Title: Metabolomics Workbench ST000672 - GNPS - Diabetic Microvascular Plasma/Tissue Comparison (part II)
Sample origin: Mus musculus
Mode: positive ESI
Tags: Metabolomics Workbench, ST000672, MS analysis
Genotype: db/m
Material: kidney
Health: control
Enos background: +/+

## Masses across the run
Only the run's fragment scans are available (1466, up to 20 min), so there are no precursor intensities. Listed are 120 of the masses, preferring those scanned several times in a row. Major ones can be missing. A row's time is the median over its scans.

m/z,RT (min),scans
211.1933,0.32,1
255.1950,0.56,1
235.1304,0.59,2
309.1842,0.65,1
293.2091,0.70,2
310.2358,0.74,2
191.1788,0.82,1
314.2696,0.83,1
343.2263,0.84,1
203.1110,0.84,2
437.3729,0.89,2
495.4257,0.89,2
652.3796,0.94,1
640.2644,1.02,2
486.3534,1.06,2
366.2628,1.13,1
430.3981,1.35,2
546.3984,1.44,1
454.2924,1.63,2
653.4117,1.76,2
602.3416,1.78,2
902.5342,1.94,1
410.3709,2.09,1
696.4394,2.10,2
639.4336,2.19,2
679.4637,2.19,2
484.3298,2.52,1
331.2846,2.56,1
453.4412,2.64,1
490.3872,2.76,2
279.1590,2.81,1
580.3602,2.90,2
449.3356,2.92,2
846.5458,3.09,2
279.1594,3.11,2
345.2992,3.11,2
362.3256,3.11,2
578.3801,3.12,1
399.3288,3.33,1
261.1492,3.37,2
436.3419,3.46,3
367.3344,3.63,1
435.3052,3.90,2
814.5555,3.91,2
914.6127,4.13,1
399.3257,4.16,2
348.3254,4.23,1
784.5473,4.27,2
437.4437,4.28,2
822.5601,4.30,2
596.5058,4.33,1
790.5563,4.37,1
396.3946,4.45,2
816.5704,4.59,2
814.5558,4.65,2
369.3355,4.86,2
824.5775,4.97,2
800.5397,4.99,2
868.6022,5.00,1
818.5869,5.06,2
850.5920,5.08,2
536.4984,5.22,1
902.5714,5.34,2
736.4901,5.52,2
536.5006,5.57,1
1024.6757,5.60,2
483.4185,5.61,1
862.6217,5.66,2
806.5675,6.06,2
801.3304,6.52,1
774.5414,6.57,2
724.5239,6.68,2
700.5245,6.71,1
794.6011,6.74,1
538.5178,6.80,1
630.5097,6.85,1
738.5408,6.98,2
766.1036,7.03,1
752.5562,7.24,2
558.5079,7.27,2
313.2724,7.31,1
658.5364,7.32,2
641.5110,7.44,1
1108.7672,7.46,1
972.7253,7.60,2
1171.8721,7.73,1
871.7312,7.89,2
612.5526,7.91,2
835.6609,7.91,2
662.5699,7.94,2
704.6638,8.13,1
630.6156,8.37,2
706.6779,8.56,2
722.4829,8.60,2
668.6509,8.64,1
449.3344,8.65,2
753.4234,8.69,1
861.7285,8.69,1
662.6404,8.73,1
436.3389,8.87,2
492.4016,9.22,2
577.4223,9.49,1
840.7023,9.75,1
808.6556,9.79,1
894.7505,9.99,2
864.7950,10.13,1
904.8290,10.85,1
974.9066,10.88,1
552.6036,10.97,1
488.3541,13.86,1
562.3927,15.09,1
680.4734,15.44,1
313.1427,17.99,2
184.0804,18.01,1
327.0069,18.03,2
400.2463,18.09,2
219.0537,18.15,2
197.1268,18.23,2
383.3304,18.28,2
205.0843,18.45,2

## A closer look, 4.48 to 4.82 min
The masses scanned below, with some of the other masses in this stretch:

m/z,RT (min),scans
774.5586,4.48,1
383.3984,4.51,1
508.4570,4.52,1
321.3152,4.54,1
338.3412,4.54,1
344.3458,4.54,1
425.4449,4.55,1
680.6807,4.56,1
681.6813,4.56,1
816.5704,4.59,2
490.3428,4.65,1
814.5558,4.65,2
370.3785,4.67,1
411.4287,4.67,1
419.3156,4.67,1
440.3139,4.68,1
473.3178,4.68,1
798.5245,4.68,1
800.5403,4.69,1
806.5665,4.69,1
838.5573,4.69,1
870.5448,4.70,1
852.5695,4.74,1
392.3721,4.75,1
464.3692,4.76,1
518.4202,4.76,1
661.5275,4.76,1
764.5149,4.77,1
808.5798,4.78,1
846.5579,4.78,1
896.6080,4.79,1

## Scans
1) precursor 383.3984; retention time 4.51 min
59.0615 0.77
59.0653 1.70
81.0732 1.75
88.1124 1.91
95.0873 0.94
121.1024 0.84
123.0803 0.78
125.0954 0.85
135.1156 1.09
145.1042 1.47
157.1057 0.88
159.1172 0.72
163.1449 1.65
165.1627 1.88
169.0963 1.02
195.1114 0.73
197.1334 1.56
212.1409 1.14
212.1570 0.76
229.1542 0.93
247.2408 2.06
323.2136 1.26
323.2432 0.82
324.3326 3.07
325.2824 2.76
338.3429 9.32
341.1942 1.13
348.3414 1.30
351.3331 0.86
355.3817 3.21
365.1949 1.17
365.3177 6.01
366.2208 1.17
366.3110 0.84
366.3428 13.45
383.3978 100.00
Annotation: Tentative composition C24H51N2O+. This scan alone may not settle the call.

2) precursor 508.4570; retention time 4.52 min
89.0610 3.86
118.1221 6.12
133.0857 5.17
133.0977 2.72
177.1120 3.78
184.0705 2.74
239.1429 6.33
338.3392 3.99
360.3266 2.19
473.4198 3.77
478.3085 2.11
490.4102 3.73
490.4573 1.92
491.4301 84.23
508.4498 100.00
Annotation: Precursor loses NH3 to 491.4301. Candidate ion formulas, none certain: C32H59N3Na+, score 0.68. Top candidate: [M+Na]+ of C32H59N3.

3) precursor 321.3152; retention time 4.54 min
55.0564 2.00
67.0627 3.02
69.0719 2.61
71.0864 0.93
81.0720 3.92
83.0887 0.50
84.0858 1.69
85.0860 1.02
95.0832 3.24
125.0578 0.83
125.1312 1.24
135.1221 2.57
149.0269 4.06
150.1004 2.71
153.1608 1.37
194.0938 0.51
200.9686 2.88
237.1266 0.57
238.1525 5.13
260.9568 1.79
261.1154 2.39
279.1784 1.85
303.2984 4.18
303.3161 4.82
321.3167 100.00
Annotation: Tentative composition C22H41O+. This scan alone may not settle the call.

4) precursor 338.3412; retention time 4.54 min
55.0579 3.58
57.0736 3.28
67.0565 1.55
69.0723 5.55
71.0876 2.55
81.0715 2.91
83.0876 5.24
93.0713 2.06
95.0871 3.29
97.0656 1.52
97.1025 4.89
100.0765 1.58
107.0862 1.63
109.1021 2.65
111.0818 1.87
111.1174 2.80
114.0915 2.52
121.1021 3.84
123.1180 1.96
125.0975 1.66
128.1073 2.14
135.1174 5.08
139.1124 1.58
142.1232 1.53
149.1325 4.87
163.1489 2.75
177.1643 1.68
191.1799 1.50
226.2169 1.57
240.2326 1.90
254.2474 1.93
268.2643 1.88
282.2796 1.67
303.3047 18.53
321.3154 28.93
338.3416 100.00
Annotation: Composition C22H44NO+; not identified further. Estimated probability 1.00.
Peak assignments:
97.0656 C6H9O+
97.1025 C7H13+
100.0765 C5H10NO+
107.0862 C8H11+
109.1021 C8H13+
111.0818 C7H11O+
111.1174 C8H15+
114.0915 C6H12NO+
121.1021 C9H13+
123.1180 C9H15+
128.1073 C7H14NO+
135.1174 C10H15+
139.1124 C9H15O+
142.1232 C8H16NO+
149.1325 C11H17+
163.1489 C12H19+
177.1643 C13H21+
226.2169 C14H28NO+
240.2326 C15H30NO+ (loss of C7H14)
254.2474 C16H32NO+ (loss of C6H12)
268.2643 C17H34NO+ (loss of C5H10)
282.2796 C18H36NO+ (loss of C4H8)
303.3047 C22H39+ (loss of H2O + NH3)
321.3154 C22H41O+ (loss of NH3)
338.3416 C22H44NO+ precursor

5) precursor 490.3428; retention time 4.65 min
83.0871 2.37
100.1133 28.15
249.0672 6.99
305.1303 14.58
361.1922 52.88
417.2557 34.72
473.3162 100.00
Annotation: Tentative composition C29H49NO3P+. Estimated probability 0.64.
Peak assignments:
249.0672 C13H14O3P+
305.1303 C17H22O3P+
361.1922 C21H30O3P+
417.2557 C25H38O3P+ (loss of C4H11N)
473.3162 C29H46O3P+ (loss of NH3)

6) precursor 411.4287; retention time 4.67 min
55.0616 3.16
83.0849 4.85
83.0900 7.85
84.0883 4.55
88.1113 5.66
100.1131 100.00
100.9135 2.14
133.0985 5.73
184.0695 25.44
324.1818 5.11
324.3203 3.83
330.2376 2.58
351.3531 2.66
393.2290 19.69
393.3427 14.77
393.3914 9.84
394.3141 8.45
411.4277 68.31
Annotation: Low-mass fragments fit 100.1131 C6H14N+, 88.1113 C5H14N+. Candidate ion formulas, none certain: C26H55N2O+, score 0.10.

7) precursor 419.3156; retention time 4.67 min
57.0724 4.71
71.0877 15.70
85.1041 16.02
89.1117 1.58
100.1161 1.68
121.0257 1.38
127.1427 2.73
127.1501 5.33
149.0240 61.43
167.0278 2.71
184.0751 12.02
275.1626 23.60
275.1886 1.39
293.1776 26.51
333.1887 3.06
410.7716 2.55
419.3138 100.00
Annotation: Tentative composition C26H43O4+. This ion alone may not settle the call. Estimated probability 0.78.
Peak assignments:
149.0240 C8H5O3+
275.1626 C17H23O3+
419.3138 C26H43O4+ precursor

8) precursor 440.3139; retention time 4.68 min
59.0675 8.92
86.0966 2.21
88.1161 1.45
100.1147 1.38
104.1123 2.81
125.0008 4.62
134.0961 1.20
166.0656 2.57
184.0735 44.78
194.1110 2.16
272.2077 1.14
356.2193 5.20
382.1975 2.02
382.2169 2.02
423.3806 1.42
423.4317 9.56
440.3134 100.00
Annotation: Candidate ion formulas, none certain: C21H47NO6P+, score 0.10.

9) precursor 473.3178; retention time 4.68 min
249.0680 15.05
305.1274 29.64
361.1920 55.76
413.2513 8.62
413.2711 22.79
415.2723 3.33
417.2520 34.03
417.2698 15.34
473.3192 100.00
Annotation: Tentative composition C29H46O3P+. This scan alone may not settle the call.

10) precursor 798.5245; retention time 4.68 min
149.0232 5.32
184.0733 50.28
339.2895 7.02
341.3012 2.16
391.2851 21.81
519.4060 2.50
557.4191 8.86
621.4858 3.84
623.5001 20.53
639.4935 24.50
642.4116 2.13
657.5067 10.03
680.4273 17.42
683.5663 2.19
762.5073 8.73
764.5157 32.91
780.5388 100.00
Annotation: Tentative composition C43H77NO10P+.

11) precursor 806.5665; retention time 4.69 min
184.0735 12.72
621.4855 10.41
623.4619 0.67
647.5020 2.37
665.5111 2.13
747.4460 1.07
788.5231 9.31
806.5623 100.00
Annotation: Level 3: PC 38:6 | C46H80NO8P | [M+H]+. Sum composition; the individual chains are not resolved.
Peak assignments:
623.4619 C33H68O8P+
806.5623 C46H81NO8P+ precursor

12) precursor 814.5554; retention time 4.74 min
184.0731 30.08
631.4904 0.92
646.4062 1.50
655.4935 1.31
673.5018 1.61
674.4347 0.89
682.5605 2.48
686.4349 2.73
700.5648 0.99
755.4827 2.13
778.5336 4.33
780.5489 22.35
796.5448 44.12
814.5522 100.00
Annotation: Tentative composition C44H81NO10P+. Estimated probability 0.83.
Peak assignments:
682.5605 C40H76NO7+
686.4349 C36H65NO9P+
755.4827 C41H72O10P+ (loss of C3H9N)
778.5336 C44H77NO8P+ (loss of 2 H2O)
796.5448 C44H79NO9P+ (loss of H2O)
814.5522 C44H81NO10P+ precursor

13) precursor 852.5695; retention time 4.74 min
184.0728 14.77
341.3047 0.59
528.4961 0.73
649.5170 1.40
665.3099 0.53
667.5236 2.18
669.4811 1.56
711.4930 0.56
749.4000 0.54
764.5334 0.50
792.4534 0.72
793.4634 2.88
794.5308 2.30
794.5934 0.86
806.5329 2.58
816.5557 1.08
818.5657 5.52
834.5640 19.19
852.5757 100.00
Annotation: Tentative composition C47H83NO10P+. Estimated probability 0.55.
Peak assignments:
794.5308 C44H77NO9P+ (loss of C3H6O)
806.5329 C45H77NO9P+ (loss of C2H6O)
816.5557 C47H79NO8P+ (loss of 2 H2O)
834.5640 C47H81NO9P+ (loss of H2O)
852.5757 C47H83NO10P+ precursor

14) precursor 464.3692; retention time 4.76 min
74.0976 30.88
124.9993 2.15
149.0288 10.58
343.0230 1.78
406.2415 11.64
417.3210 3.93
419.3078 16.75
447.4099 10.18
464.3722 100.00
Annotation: Tentative composition C28H50NO4+. This scan alone may not settle the call.

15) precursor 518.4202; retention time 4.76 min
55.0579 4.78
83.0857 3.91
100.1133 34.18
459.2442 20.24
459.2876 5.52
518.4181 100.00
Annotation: Low-mass fragments fit 100.1133 C6H14N+, 83.0857 C6H11+.

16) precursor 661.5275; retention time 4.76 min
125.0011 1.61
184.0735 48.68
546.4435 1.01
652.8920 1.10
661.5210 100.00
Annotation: [M+H]+ of SM 31:1;O2, C36H73N2O6P (rule-based lipid annotation). Sum composition; the individual chains are not resolved.

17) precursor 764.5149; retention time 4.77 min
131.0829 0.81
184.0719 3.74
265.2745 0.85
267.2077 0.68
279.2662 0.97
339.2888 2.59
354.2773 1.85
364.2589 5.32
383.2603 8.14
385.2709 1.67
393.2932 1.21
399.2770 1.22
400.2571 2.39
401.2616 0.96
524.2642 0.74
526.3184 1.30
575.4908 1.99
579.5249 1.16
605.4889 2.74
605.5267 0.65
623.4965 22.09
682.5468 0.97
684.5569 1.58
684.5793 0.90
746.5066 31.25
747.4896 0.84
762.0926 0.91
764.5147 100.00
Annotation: Precursor loses H2O to 746.5066, C2H8NO4P to 623.4965.

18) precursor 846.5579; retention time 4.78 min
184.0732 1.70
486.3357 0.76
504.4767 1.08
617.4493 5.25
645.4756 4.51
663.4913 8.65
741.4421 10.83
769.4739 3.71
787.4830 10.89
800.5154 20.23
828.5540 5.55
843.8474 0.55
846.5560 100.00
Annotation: Likely the lipid PC 38:5;O (C46H82NO9P, [M+Na]+). Estimated probability 0.79.
Peak assignments:
787.4830 C43H73NaO9P+ (loss of C3H9N)
800.5154 C44H76NNaO8P+ (loss of C2H6O)
828.5540 C46H80NNaO8P+ (loss of H2O)
846.5560 C46H82NNaO9P+ precursor

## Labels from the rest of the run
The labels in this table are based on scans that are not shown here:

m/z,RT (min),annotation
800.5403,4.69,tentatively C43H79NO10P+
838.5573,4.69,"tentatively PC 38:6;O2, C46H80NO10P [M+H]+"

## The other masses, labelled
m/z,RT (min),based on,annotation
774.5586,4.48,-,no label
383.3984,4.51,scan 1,tentatively C24H51N2O+
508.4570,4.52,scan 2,no label
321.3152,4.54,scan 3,tentatively C22H41O+
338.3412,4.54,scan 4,C22H44NO+
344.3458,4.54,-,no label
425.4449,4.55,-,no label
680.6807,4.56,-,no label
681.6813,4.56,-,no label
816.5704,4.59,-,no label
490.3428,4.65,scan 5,tentatively C29H49NO3P+
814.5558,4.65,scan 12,tentatively C44H81NO10P+
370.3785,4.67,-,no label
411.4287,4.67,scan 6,no label
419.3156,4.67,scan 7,tentatively C26H43O4+
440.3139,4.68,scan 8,no label
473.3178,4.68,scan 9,tentatively C29H46O3P+
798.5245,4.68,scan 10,tentatively C43H77NO10P+
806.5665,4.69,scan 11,"PC 38:6, C46H80NO8P [M+H]+"
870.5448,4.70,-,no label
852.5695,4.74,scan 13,tentatively C47H83NO10P+
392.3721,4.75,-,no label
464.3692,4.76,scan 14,tentatively C28H50NO4+
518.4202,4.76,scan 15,no label
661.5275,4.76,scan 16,"SM 31:1;O2, C36H73N2O6P [M+H]+"
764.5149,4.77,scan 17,no label
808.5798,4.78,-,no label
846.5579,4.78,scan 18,"likely PC 38:5;O, C46H82NO9P [M+Na]+"
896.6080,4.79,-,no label